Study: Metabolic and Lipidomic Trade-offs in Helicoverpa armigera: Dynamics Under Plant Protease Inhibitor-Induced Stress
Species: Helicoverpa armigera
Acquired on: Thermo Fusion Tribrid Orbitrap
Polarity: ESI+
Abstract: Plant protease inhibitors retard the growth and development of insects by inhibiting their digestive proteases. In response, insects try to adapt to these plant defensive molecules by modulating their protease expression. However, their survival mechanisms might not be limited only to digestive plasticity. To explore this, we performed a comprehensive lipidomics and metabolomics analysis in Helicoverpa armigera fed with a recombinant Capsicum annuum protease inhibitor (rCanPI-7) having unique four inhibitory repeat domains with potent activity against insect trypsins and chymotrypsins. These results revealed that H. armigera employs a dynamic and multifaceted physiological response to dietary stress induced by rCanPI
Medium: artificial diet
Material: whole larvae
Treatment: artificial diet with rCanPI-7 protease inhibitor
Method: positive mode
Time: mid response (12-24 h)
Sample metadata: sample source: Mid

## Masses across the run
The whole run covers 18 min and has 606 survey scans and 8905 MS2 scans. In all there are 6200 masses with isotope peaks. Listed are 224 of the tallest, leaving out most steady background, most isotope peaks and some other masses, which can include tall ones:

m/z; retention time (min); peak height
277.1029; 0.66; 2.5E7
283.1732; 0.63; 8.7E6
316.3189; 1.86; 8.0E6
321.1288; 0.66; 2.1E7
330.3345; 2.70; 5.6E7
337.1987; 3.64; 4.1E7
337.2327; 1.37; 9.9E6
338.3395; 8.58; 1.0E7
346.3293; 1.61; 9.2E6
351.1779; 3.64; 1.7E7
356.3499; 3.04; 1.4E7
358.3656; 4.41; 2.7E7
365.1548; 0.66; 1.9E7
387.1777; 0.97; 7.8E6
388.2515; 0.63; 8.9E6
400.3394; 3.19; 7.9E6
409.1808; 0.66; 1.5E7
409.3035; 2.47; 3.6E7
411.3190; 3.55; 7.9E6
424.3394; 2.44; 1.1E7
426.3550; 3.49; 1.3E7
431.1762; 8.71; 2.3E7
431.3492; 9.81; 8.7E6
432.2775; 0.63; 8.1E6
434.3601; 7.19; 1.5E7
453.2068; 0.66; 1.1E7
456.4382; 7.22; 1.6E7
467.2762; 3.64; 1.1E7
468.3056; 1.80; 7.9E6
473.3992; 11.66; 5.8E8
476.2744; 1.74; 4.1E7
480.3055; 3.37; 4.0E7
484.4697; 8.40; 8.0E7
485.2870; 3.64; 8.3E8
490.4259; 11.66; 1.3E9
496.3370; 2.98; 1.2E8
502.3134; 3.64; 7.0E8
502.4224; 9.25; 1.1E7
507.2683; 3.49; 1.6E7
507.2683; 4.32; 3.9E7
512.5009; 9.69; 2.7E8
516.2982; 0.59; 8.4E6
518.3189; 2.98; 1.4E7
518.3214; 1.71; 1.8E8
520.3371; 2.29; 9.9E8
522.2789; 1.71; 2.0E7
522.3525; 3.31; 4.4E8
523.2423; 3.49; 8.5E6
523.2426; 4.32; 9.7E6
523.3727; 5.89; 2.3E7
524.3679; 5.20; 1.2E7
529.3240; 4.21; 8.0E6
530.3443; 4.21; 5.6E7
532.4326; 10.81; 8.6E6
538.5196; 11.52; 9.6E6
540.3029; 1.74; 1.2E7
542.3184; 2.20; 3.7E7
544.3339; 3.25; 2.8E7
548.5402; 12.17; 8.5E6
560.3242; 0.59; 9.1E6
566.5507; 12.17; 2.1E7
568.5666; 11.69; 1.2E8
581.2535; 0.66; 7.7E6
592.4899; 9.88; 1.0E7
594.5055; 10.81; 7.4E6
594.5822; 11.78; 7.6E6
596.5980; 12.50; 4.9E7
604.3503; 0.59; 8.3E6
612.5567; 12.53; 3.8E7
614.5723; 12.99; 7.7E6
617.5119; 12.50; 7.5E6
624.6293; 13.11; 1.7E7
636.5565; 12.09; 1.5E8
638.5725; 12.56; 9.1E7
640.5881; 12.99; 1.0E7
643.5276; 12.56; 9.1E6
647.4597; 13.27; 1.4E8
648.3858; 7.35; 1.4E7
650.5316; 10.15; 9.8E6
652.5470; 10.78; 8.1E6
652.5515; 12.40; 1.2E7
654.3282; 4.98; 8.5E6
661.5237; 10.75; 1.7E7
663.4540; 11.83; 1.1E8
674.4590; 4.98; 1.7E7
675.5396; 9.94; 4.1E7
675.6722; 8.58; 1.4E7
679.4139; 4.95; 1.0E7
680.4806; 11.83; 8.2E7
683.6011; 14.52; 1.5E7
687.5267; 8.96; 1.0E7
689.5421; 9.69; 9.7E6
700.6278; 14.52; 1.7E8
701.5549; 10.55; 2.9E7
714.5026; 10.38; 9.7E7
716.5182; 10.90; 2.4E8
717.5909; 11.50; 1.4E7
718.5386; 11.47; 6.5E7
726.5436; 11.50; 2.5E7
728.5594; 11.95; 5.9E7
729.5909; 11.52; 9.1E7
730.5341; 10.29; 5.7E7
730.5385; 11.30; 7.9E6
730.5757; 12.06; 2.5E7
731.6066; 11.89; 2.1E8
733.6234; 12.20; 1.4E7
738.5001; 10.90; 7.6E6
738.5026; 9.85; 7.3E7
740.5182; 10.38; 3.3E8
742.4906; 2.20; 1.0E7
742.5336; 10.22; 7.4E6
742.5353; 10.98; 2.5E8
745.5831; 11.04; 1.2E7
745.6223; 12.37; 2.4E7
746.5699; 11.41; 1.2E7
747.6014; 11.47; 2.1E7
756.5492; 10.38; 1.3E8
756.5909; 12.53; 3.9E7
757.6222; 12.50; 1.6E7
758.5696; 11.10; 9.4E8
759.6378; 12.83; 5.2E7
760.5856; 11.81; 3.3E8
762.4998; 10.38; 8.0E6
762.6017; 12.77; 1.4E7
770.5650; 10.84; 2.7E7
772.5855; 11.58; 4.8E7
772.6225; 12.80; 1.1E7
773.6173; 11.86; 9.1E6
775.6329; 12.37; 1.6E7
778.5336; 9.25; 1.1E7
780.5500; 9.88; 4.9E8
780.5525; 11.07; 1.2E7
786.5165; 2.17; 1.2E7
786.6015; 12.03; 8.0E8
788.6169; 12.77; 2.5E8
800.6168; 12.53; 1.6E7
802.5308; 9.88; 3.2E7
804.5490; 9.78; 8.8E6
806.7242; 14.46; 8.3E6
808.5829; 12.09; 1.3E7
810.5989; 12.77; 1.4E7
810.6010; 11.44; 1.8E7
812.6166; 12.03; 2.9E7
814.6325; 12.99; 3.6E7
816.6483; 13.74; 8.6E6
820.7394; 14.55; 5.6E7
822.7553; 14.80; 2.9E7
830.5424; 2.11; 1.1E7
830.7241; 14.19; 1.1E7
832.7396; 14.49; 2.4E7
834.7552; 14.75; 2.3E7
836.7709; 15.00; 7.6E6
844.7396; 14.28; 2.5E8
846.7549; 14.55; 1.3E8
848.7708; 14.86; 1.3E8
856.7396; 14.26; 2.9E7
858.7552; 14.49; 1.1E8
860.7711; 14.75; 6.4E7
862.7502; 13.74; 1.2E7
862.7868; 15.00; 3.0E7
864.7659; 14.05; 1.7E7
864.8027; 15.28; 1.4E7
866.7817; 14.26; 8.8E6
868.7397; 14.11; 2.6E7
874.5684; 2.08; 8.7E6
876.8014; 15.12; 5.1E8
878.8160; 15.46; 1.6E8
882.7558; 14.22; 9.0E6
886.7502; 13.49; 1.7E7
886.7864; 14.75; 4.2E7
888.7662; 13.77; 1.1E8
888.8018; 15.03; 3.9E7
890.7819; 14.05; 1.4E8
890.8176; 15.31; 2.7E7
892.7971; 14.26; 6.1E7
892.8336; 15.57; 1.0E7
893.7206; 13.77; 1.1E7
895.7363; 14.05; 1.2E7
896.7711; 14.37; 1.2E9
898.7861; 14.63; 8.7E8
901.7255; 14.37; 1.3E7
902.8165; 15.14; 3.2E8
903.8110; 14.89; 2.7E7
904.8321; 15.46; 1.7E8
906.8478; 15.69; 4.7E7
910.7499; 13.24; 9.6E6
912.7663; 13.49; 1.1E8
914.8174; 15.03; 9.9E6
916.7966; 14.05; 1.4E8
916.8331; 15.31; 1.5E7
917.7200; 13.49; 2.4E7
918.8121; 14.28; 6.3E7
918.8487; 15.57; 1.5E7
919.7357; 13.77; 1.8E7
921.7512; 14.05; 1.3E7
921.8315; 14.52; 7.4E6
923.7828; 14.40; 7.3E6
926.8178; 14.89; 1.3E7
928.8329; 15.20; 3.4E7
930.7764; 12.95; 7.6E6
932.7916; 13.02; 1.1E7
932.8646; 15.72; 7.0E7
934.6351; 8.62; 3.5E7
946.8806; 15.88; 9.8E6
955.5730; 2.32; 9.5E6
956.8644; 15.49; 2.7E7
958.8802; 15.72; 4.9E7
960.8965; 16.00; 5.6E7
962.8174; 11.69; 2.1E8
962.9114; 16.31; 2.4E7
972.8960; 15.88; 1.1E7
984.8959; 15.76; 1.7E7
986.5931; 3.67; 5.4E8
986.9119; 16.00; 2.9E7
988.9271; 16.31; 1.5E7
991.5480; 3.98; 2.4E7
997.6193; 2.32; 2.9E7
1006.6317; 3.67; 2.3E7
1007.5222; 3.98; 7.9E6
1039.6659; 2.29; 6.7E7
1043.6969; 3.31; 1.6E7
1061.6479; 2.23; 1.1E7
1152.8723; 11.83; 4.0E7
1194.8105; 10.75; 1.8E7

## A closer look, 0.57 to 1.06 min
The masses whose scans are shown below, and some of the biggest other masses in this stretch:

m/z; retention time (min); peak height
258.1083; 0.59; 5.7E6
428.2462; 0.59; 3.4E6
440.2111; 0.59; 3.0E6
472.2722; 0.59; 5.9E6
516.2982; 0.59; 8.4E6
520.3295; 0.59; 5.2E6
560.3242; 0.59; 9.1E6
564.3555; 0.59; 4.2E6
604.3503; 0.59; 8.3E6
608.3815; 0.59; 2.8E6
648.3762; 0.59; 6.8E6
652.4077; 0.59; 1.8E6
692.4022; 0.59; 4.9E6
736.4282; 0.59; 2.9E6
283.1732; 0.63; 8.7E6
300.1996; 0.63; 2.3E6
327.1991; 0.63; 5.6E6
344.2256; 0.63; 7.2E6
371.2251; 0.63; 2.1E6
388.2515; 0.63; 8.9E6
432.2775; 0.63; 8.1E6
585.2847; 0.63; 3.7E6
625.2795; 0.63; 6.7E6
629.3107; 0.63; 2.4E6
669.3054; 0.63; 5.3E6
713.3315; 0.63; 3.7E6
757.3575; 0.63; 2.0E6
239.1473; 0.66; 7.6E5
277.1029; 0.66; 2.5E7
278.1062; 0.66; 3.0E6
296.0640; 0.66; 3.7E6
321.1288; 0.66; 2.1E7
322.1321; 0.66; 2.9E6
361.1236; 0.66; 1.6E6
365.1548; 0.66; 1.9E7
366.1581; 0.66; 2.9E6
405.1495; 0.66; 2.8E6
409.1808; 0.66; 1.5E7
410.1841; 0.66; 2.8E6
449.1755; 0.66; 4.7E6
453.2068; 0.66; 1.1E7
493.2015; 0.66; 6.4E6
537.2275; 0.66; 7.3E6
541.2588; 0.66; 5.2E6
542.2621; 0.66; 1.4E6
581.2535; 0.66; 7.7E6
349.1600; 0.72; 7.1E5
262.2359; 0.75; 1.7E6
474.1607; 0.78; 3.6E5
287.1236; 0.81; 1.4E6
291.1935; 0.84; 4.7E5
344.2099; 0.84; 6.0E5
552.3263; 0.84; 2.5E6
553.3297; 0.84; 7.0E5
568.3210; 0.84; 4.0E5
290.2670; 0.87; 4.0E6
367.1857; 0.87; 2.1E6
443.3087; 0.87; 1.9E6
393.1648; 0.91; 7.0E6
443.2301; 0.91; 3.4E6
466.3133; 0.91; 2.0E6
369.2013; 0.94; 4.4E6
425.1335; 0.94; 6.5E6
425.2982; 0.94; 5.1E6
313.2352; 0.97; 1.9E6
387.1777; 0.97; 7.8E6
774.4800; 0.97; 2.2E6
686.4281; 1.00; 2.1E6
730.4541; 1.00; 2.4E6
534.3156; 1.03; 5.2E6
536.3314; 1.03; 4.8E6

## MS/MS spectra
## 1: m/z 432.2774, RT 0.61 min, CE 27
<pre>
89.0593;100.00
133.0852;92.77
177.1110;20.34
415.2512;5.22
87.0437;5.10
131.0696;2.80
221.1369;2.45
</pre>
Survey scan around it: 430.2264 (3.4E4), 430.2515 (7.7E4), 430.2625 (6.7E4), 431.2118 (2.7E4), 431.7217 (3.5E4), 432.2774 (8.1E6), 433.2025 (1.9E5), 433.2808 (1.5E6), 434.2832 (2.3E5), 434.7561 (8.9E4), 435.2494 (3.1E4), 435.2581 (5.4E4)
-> Likely Nonaethylene glycol, OCCOCCOCCOCCOCCOCCOCCOCCOCCO (C18H38O10, [M+NH4]+).
Peaks:
  87.0437 = C4H7O2+
  89.0593 = C4H9O2+
  133.0852 = C6H13O3+
  177.1110 = C8H17O4+
  415.2512 = C18H39O10+
Possible structures for C18H38O10 [M+NH4]+ (probability):
  Nonaethylene glycol, OCCOCCOCCOCCOCCOCCOCCOCCOCCO (0.88)
  not listed (0.12)

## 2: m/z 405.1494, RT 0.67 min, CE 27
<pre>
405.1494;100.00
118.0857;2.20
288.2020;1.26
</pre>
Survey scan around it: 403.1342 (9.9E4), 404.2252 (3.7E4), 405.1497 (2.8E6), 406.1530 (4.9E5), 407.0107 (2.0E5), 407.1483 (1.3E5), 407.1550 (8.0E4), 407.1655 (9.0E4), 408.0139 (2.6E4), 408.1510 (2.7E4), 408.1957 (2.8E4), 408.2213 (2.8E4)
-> Best ion formula, uncertain: C16H30KO9+. This ion alone may not settle the call.

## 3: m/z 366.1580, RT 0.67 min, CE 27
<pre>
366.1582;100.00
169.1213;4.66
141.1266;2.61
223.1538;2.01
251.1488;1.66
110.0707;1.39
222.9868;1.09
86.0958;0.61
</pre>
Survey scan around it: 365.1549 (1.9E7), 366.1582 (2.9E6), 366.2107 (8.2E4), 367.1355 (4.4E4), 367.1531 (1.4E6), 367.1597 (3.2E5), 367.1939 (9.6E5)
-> Low-mass fragments fit 86.0958 C5H12N+. Ranked ion formulas (unconfirmed): C18H24NO7+, score 0.13. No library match.

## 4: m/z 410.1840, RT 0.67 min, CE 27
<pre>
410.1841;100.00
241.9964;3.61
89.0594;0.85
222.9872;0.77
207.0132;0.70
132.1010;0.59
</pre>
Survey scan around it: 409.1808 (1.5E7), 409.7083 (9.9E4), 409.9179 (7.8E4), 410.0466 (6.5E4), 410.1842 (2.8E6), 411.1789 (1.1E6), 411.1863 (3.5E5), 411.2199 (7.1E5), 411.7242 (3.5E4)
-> Low-mass fragments fit 89.0594 C4H9O2+. Ranked ion formulas (unconfirmed): C17H32NO8S+, score 0.38. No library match.

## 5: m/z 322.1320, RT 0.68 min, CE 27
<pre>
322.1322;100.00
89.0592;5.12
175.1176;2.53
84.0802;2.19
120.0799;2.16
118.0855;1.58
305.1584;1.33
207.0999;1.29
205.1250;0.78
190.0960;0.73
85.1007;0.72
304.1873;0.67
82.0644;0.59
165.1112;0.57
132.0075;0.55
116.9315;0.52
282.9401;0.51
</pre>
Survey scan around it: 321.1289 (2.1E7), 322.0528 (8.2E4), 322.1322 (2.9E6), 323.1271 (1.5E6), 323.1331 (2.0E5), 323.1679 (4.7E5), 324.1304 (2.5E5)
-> Low-mass fragments fit 118.0855 C5H12NO2+, 89.0592 C4H9O2+, 85.1007 C6H13+, 84.0802 C5H10N+. No confident formula. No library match.

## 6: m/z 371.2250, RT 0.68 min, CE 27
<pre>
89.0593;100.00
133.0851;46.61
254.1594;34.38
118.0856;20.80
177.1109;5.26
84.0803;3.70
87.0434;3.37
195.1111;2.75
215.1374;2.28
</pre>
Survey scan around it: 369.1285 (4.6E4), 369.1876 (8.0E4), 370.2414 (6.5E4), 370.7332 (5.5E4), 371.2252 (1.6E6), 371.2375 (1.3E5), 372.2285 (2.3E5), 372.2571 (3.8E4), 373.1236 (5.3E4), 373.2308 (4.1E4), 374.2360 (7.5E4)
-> Likely Octaethylene glycol, OCCOCCOCCOCCOCCOCCOCCOCCO (C16H34O9, [M+H]+).
Peaks:
  89.0593 = C4H9O2+
  133.0851 = C6H13O3+
  177.1109 = C8H17O4+
Possible structures for C16H34O9 [M+H]+ (probability):
  Octaethylene glycol, OCCOCCOCCOCCOCCOCCOCCOCCO (0.88)
  not listed (0.12)

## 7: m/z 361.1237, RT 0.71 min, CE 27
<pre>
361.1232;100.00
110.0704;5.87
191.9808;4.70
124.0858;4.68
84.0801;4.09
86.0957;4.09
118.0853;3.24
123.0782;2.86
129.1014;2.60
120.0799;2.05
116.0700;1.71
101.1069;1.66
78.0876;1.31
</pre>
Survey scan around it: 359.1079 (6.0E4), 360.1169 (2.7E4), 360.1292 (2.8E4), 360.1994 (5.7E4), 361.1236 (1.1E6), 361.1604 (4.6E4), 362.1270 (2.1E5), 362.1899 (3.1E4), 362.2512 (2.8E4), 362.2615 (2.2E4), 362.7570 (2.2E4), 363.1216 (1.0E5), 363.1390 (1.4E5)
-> Low-mass fragments fit 118.0853 C5H12NO2+, 116.0700 C5H10NO2+, 101.1069 C5H13N2+, 86.0957 C5H12N+, 84.0801 C5H10N+. No confident formula. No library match.

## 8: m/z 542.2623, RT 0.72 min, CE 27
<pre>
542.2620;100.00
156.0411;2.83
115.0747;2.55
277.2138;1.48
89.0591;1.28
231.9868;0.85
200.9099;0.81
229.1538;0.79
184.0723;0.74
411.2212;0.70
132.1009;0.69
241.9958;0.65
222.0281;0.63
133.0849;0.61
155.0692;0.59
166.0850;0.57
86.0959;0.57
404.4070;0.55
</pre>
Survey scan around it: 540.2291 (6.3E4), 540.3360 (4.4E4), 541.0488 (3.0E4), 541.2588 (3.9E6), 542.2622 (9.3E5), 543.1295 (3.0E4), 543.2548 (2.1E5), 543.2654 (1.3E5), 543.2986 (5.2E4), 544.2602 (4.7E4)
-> Low-mass fragments fit 89.0591 C4H9O2+, 86.0959 C5H12N+. No confident formula. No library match.

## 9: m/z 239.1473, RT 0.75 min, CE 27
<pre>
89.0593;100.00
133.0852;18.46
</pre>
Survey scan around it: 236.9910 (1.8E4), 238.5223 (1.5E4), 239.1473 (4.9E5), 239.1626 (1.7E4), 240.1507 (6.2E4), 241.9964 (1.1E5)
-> Likely pentaethylene glycol, OCCOCCOCCOCCOCCO (C10H22O6, [M+H]+).
Peaks:
  89.0593 = C4H9O2+
  133.0852 = C6H13O3+
Possible structures for C10H22O6 [M+H]+ (probability):
  pentaethylene glycol, OCCOCCOCCOCCOCCO (0.89)
  not listed (0.11)

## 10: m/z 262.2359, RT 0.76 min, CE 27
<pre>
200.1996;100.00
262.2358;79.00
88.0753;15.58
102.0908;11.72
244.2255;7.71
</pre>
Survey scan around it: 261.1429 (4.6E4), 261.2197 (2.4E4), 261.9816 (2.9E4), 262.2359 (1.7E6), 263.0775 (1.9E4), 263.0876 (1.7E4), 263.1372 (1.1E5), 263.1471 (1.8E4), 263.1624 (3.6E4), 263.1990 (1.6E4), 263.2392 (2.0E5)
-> Likely 2-[2-(2-hydroxyethoxy)ethyl-octylamino]ethanol, CCCCCCCCN(CCO)CCOCCO (C14H31NO3, [M+H]+). Likely class: Organonitrogen compounds.
Peaks:
  88.0753 = C4H10NO+
  102.0908 = C5H12NO+
  200.1996 = C12H26NO+
  244.2255 = C14H30NO2+
  262.2358 = precursor
Possible structures for C14H31NO3 [M+H]+ (probability):
  2-[2-(2-hydroxyethoxy)ethyl-octylamino]ethanol, CCCCCCCCN(CCO)CCOCCO (0.70)
  not listed (0.30)

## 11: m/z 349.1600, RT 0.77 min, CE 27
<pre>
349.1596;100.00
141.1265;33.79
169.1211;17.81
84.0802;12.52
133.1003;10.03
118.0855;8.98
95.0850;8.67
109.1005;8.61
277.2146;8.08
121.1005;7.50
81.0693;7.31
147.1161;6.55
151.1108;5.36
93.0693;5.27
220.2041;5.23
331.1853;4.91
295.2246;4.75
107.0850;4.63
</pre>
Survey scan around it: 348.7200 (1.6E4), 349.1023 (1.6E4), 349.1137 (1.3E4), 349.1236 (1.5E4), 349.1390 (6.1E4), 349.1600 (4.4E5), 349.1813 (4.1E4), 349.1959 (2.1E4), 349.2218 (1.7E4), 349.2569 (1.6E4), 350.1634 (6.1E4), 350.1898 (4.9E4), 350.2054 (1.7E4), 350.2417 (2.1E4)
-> Low-mass fragments fit 147.1161 C11H15+, 121.1005 C9H13+, 118.0855 C5H12NO2+, 109.1005 C8H13+, 107.0850 C8H11+, 95.0850 C7H11+, 93.0693 C7H9+, 84.0802 C5H10N+, 81.0693 C6H9+. Ranked ion formulas (unconfirmed): C14H25N2O8+, score 0.28. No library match.

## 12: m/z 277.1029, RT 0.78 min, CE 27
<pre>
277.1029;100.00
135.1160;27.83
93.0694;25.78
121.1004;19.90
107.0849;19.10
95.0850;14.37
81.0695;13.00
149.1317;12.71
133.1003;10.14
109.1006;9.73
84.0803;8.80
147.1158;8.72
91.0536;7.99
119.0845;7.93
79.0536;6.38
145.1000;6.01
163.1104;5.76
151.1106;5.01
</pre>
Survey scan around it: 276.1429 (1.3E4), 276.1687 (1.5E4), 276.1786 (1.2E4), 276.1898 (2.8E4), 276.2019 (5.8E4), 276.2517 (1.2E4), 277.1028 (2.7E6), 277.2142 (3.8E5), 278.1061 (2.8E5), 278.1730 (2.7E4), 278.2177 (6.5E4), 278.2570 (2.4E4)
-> Comes out with scan 9, and the two masses fit one molecule, C10H22O6, as [M+H]+ there and [M+K]+ here. Without that clue: Best ion formula, uncertain: C10H17N2O7+. This spectrum alone may not be enough to confirm it.
Peaks:
  79.0536 = C6H7+
  81.0695 = C6H9+
  84.0803 = C5H10N+
  91.0536 = C7H7+
  93.0694 = C7H9+
  95.0850 = C7H11+
  107.0849 = C8H11+
  109.1006 = C8H13+
  119.0845 = C9H11+
  121.1004 = C9H13+
  277.1029 = precursor
Possible structures for C10H16N2O7 [M+H]+ (probability):
  .gamma.-Glutamyl-L-glutamic Acid, NC(CCC(=O)NC(CCC(=O)O)C(=O)O)C(=O)O (0.07)
  Glu-glu, NC(CCC(=O)O)C(=O)NC(CCC(=O)O)C(=O)O (0.04)
  not listed (0.89)

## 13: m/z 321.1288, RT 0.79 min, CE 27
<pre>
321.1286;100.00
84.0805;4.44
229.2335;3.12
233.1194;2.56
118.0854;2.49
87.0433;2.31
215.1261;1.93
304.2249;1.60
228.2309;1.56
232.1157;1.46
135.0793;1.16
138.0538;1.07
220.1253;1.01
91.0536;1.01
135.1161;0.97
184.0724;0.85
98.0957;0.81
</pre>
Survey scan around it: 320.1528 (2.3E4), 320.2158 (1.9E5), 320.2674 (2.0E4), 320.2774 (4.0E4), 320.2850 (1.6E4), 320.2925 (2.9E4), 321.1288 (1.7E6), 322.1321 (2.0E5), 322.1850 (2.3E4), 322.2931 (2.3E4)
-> Low-mass fragments fit 135.1161 C10H15+, 118.0854 C5H12NO2+, 98.0957 C6H12N+, 91.0536 C7H7+, 87.0433 C4H7O2+, 84.0805 C5H10N+. No confident formula. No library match.

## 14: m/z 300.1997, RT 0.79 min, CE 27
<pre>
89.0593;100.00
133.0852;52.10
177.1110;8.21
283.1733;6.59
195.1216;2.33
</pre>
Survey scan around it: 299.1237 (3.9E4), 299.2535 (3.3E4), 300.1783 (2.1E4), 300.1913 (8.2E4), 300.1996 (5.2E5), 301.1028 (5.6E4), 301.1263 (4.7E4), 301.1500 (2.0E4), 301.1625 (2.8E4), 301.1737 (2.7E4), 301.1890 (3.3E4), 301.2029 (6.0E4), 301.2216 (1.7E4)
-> C12H26O7, seen as [M+NH4]+; assigned to Hexaethylene glycol, OCCOCCOCCOCCOCCOCCO. Likely class: Organooxygen compounds.
Peaks:
  89.0593 = C4H9O2+
  133.0852 = C6H13O3+
  283.1733 = C12H27O7+
Possible structures for C12H26O7 [M+NH4]+ (probability):
  Hexaethylene glycol, OCCOCCOCCOCCOCCOCCO (0.94)
  not listed (0.06)

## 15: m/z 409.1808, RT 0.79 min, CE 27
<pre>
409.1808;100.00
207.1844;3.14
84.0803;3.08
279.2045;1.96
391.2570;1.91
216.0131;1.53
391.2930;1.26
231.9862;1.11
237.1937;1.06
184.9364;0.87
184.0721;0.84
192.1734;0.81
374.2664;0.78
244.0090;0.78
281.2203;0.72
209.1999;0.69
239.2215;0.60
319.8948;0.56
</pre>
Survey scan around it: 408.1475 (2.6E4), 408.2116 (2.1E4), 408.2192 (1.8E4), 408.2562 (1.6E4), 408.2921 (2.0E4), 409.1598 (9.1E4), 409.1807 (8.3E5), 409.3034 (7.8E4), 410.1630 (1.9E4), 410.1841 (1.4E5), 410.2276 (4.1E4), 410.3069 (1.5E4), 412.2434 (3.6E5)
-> Elutes with scan 6, and together they fit one molecule, C16H34O9, as [M+H]+ there and [M+K]+ here. Going by this scan only: Low-mass fragments fit 84.0803 C5H10N+. Ranked ion formulas (unconfirmed): C16H29N2O10+, score 0.09. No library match.

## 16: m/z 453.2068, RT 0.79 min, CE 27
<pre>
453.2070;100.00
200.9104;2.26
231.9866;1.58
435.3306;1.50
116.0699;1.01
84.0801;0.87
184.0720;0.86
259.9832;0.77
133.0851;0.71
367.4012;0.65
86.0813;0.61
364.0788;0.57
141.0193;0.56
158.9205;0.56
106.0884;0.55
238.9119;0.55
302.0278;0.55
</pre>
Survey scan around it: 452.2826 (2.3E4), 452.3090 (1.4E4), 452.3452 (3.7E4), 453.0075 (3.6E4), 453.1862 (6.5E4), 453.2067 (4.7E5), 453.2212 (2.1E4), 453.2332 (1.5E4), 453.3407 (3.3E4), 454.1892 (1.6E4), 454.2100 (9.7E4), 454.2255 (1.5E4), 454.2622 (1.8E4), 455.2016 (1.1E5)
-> Comes out with scan 1, and the two masses fit one molecule, C18H38O10, as [M+NH4]+ there and [M+K]+ here. Going by this scan only: Low-mass fragments fit 116.0699 C5H10NO2+, 84.0801 C5H10N+. No confident formula. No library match.

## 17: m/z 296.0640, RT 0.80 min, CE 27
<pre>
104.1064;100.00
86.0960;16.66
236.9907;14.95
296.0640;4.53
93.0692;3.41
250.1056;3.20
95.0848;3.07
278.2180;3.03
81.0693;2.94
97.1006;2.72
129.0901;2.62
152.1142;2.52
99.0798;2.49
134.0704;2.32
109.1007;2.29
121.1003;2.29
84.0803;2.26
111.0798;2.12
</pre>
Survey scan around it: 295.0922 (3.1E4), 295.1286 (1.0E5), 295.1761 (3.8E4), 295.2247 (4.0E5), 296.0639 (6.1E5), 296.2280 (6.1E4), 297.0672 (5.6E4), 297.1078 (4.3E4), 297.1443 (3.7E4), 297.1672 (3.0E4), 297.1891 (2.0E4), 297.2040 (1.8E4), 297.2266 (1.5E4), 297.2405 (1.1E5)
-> Likely Glycero-3-phosphocholine, C[N+](C)(C)CCOP(=O)([O-])OCC(O)CO (C8H20NO6P, [M+K]+).
Peaks:
  86.0960 = C5H12N+
  104.1064 = C5H14NO+ choline
  236.9907 = C5H11KO6P+
  296.0640 = precursor
Possible structures for C8H20NO6P [M+K]+ (probability):
  Glycero-3-phosphocholine, C[N+](C)(C)CCOP(=O)([O-])OCC(O)CO (0.82)
  not listed (0.18)

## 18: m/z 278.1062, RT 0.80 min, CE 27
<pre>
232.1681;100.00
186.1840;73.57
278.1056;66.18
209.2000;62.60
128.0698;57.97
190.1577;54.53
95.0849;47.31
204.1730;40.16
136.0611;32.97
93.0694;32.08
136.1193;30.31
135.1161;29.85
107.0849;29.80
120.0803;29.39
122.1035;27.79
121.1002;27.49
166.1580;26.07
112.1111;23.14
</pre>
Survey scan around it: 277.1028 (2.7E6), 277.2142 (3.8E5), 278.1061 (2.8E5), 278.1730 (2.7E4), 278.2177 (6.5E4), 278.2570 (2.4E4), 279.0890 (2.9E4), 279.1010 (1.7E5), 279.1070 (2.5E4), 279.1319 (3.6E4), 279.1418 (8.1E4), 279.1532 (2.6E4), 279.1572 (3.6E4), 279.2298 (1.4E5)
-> Low-mass fragments fit 135.1161 C10H15+, 120.0803 C8H10N+, 112.1111 C7H14N+, 107.0849 C8H11+, 95.0849 C7H11+, 93.0694 C7H9+. No confident formula. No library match.

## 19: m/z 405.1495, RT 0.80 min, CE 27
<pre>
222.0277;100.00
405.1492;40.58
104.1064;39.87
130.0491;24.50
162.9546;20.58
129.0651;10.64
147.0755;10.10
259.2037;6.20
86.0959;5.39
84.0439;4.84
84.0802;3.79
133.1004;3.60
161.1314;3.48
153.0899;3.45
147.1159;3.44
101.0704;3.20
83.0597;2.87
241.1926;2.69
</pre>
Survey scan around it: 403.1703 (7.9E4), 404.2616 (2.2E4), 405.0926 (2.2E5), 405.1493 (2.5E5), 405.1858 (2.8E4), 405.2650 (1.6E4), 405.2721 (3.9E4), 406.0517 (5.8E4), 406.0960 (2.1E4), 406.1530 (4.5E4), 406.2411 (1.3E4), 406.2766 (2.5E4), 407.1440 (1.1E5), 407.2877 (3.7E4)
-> Best ion formula, uncertain: C16H30KO9+. This ion alone may not settle the call. The spectrum may be mixed.

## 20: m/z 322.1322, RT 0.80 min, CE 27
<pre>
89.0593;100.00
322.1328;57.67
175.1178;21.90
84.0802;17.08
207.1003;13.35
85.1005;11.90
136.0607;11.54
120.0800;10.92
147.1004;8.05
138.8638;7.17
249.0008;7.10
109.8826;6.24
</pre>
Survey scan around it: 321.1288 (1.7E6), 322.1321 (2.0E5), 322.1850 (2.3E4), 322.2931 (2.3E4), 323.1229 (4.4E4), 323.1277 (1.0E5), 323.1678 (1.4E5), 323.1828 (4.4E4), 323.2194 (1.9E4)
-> Low-mass fragments fit 89.0593 C4H9O2+, 85.1005 C6H13+, 84.0802 C5H10N+. No confident formula. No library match.

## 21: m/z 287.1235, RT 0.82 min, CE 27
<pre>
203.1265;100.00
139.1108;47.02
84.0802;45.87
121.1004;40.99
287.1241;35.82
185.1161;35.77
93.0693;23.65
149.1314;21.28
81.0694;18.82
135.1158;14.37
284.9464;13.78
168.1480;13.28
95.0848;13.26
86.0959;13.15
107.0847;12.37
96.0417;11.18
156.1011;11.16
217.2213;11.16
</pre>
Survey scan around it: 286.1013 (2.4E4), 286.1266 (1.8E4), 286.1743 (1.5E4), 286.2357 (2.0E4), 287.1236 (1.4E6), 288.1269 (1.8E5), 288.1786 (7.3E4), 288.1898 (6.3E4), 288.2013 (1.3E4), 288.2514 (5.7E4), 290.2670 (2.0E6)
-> Ranked ion formulas (unconfirmed): C12H19N2O6+, score 0.63. If right, neutral C12H18N2O6, [M+H]+. Under C12H19N2O6+: assigned ions: 203.1265 C10H19O4+, 185.1161 C10H17O3+, 156.1011 C8H14NO2+, 149.1314 C11H17+, 139.1108 C9H15O+, 135.1158 C10H15+, 121.1004 C9H13+, 107.0847 C8H11+, 95.0848 C7H11+, 93.0693 C7H9+, 86.0959 C5H12N+, 84.0802 C5H10N+, 81.0694 C6H9+. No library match.

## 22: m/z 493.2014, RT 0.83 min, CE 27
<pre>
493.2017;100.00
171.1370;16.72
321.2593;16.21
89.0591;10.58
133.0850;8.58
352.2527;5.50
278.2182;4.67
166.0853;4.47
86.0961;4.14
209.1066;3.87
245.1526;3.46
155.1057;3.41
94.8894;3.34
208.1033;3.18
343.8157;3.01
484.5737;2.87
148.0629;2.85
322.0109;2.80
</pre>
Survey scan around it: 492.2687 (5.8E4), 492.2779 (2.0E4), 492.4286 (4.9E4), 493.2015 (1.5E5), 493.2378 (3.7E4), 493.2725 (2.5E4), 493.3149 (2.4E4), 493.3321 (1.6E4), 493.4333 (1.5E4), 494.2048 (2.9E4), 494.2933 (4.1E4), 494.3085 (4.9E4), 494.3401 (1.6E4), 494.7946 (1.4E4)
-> Low-mass fragments fit 89.0591 C4H9O2+, 86.0961 C5H12N+. No confident formula. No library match.

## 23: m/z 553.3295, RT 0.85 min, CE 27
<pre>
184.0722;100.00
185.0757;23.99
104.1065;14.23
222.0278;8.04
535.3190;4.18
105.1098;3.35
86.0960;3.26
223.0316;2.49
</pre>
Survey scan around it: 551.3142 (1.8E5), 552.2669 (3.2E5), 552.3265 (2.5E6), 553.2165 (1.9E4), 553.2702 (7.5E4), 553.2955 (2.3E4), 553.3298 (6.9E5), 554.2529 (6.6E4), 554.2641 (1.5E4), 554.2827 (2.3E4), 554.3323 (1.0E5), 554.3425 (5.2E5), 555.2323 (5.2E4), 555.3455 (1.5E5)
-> A weak lead: LPC 18:2;O2, C26H50NO9P, [M+H]+. What was isolated is the M+1 isotope of that ion.

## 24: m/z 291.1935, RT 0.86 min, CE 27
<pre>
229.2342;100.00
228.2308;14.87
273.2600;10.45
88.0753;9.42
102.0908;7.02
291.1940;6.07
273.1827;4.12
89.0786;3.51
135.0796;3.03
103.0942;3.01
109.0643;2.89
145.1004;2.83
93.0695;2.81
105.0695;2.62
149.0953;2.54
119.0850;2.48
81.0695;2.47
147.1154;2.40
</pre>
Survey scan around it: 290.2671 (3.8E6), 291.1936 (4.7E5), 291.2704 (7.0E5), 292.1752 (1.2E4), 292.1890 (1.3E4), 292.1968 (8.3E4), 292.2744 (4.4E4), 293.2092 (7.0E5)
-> Best ion formula, uncertain: C18H27O3+. A better scan would help confirm this. The spectrum may be mixed.

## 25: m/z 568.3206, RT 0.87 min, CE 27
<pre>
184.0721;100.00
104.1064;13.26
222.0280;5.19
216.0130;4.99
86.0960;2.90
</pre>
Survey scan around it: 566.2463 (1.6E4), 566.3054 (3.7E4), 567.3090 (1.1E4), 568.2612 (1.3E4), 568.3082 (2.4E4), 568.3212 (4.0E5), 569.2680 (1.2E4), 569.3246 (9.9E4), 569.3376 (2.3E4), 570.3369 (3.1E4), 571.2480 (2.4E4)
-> Low-mass fragments fit 104.1064 C5H14NO+. Ranked ion formulas (unconfirmed): C24H52NNaO10P+, score 0.13. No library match.

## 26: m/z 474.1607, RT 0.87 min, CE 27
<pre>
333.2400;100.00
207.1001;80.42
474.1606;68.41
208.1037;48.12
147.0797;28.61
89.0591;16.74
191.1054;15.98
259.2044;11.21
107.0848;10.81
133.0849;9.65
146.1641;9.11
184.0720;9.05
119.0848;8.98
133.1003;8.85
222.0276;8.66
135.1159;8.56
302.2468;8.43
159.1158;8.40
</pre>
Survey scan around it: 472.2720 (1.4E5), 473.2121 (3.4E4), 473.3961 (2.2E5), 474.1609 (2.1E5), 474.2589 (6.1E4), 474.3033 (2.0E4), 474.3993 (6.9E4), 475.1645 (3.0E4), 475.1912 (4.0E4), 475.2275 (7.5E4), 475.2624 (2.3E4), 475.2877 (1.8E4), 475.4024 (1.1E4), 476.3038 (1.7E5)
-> Low-mass fragments fit 146.1641 C7H20N3+, 119.0848 C9H11+, 89.0591 C4H9O2+. No confident formula. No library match.

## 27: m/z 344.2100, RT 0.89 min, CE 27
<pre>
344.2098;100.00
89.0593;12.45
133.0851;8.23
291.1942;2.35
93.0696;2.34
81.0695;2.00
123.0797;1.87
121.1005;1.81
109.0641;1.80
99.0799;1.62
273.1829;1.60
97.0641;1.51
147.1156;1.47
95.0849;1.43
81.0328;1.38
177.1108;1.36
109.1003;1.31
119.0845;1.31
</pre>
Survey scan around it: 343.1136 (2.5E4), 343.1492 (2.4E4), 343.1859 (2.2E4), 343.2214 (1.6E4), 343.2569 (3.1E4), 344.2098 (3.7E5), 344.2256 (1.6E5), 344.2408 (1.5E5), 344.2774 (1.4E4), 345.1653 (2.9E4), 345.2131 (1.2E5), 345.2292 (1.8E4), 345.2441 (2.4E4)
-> Low-mass fragments fit 121.1005 C9H13+, 95.0849 C7H11+, 93.0696 C7H9+, 89.0593 C4H9O2+, 81.0695 C6H9+. No confident formula. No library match.

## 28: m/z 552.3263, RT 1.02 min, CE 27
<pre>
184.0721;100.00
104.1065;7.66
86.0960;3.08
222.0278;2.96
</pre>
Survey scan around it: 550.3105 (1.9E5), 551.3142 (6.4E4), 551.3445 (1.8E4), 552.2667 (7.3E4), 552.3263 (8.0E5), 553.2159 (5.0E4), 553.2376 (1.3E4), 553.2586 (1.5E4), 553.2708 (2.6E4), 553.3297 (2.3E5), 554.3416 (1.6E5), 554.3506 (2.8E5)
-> A weak lead: PC 18:1;O, C26H50NO9P, [M+H]+.
Peaks:
  104.1065 = C5H14NO+
  184.0721 = C5H15NO4P+

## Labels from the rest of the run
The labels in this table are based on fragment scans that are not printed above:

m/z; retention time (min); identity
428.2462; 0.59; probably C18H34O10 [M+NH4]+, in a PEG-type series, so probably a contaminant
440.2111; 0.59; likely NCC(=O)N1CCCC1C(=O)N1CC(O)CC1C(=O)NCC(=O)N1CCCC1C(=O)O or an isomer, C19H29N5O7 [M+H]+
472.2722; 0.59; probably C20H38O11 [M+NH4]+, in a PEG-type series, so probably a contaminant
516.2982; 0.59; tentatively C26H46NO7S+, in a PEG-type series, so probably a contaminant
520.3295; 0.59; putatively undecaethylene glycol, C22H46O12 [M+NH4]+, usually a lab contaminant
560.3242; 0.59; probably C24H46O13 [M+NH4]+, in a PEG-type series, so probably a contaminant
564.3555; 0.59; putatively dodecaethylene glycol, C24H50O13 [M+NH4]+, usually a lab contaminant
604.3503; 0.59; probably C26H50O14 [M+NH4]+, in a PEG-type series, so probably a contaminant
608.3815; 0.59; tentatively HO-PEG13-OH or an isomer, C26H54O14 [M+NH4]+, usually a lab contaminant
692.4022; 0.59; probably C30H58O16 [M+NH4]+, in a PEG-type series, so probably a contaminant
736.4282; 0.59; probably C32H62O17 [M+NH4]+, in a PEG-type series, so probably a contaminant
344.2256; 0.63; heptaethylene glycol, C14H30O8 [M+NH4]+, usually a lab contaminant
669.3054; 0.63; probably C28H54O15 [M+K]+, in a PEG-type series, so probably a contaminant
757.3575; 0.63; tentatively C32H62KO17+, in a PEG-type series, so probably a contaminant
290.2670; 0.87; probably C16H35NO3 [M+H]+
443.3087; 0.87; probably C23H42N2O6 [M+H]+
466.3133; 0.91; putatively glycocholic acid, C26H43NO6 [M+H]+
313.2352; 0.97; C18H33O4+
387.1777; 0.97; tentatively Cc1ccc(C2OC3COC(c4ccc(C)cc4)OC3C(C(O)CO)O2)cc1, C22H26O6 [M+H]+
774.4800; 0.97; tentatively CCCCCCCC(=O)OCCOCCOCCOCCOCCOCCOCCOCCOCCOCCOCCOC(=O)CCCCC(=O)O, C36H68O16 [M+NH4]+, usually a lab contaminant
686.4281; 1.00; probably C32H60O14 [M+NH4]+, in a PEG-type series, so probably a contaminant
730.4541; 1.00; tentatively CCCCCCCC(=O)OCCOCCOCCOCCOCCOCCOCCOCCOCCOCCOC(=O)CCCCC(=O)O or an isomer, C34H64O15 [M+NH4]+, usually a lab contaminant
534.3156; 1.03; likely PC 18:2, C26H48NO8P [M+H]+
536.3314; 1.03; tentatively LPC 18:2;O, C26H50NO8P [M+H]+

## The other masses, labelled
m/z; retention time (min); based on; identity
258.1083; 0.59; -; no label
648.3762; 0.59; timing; probably [M+NH4]+ of the molecule that gives 669.3054 (C28H54O15), in a PEG-type series, so probably a contaminant
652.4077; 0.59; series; probably a PEG-type polymer or detergent, in a series 44.026 Da apart in neutral mass
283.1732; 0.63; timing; probably [M+H]+ of the molecule that gives 300.1996 (Hexaethylene glycol), usually a lab contaminant
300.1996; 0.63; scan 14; Hexaethylene glycol, C12H26O7 [M+NH4]+, usually a lab contaminant
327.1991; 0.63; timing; probably [M+H]+ of the molecule that gives 344.2256 (heptaethylene glycol), usually a lab contaminant
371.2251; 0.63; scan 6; likely Octaethylene glycol, C16H34O9 [M+H]+, usually a lab contaminant
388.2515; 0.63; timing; probably [M+NH4]+ of the molecule that gives 371.2251 (likely Octaethylene glycol), usually a lab contaminant
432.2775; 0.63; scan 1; likely Nonaethylene glycol, C18H38O10 [M+NH4]+, usually a lab contaminant
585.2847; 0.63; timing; probably [M+K]+ of the molecule that gives 564.3555 (putatively dodecaethylene glycol), usually a lab contaminant
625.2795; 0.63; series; probably a PEG-type polymer or detergent, in a series 44.026 Da apart in neutral mass
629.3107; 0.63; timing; probably [M+K]+ of the molecule that gives 608.3815 (tentatively HO-PEG13-OH or an isomer), usually a lab contaminant
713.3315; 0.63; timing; probably [M+K]+ of the molecule that gives 692.4022 (C30H58O16), in a PEG-type series, so probably a contaminant
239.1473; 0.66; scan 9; likely pentaethylene glycol, C10H22O6 [M+H]+, usually a lab contaminant
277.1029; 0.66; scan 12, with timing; tentatively C10H17N2O7+, though it may just be [M+K]+ of the molecule that gives 239.1473 (likely pentaethylene glycol), usually a lab contaminant
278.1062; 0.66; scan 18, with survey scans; probably an isotope peak of 277.1029
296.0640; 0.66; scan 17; likely Glycero-3-phosphocholine, C8H20NO6P [M+K]+
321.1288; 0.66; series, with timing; probably [M+K]+ of the molecule that gives 300.1996 (Hexaethylene glycol), usually a lab contaminant
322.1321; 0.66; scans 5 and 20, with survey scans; probably an isotope peak of 321.1288
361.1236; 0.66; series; probably a PEG-type polymer or detergent, in a series 44.026 Da apart in neutral mass
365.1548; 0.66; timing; probably [M+K]+ of the molecule that gives 344.2256 (heptaethylene glycol), usually a lab contaminant
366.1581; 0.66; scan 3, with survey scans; probably an isotope peak of 365.1548
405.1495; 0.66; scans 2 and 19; tentatively C16H30KO9+, in a PEG-type series, so probably a contaminant
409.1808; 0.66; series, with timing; probably [M+K]+ of the molecule that gives 371.2251 (likely Octaethylene glycol), usually a lab contaminant
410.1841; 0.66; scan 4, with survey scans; probably an isotope peak of 409.1808
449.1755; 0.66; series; probably a PEG-type polymer or detergent, in a series 44.026 Da apart in neutral mass
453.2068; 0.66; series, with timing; probably [M+K]+ of the molecule that gives 432.2775 (likely Nonaethylene glycol), usually a lab contaminant
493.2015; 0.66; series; probably a PEG-type polymer or detergent, in a series 44.026 Da apart in neutral mass
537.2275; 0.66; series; probably a PEG-type polymer or detergent, in a series 44.026 Da apart in neutral mass
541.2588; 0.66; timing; probably [M+K]+ of the molecule that gives 520.3295 (putatively undecaethylene glycol), usually a lab contaminant
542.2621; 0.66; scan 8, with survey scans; probably an isotope peak of 541.2588
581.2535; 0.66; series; probably a PEG-type polymer or detergent, in a series 44.026 Da apart in neutral mass
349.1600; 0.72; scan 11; no label
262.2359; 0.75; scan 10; likely 2-[2-(2-hydroxyethoxy)ethyl-octylamino]ethanol, C14H31NO3 [M+H]+, usually a lab contaminant
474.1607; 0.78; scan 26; no label
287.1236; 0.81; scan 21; no label
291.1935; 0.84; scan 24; tentatively C18H27O3+ (the spectrum may be mixed)
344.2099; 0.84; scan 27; no label
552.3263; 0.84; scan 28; tentatively PC 18:1;O, C26H50NO9P [M+H]+
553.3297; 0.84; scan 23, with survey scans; probably an isotope peak of 552.3263
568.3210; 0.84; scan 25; no label
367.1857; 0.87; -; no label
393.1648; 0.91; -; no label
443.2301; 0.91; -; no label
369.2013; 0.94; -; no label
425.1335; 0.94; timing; probably [M+K]+ of the molecule that gives 387.1777 (C22H26O6)
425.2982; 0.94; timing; probably [M+H-H2O]+ of the molecule that gives 443.3087 (C23H42N2O6)

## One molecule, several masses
- At 0.59 min, 2 masses probably come from one molecule, putatively undecaethylene glycol (C22H46O12), usually a lab contaminant: 520.3295 [M+NH4]+ and 541.2588 [M+K]+.
- At 0.59 min, 2 masses probably come from one molecule, putatively dodecaethylene glycol (C24H50O13), usually a lab contaminant: 564.3555 [M+NH4]+ and 585.2847 [M+K]+.
- At 0.59 min, 2 masses probably come from one molecule, tentatively HO-PEG13-OH or an isomer (C26H54O14), usually a lab contaminant: 608.3815 [M+NH4]+ and 629.3107 [M+K]+.
- At 0.59 min, 2 masses probably come from one molecule, C30H58O16, in a PEG-type series, so probably a contaminant: 692.4022 [M+NH4]+ and 713.3315 [M+K]+.
- At 0.63 min, 2 masses probably come from one molecule, likely Nonaethylene glycol (C18H38O10), usually a lab contaminant: 432.2775 [M+NH4]+ and 453.2068 [M+K]+.
- At 0.63 min, 3 masses probably come from one molecule, Hexaethylene glycol (C12H26O7), usually a lab contaminant: 300.1996 [M+NH4]+, 283.1732 [M+H]+ and 321.1288 [M+K]+.
- At 0.63 min, 3 masses probably come from one molecule, likely Octaethylene glycol (C16H34O9), usually a lab contaminant: 371.2251 [M+H]+, 388.2515 [M+NH4]+ and 409.1808 [M+K]+.
- At 0.63 min, 3 masses probably come from one molecule, heptaethylene glycol (C14H30O8), usually a lab contaminant: 344.2256 [M+NH4]+, 327.1991 [M+H]+ and 365.1548 [M+K]+.
- At 0.63 min, 2 masses probably come from one molecule, C28H54O15, in a PEG-type series, so probably a contaminant: 669.3054 [M+K]+ and 648.3762 [M+NH4]+.
- At 0.87 min, 2 masses probably come from one molecule, C23H42N2O6: 443.3087 [M+H]+ and 425.2982 [M+H-H2O]+.
- At 0.97 min, 2 masses probably come from one molecule, tentatively Cc1ccc(C2OC3COC(c4ccc(C)cc4)OC3C(C(O)CO)O2)cc1 (C22H26O6): 387.1777 [M+H]+ and 425.1335 [M+K]+.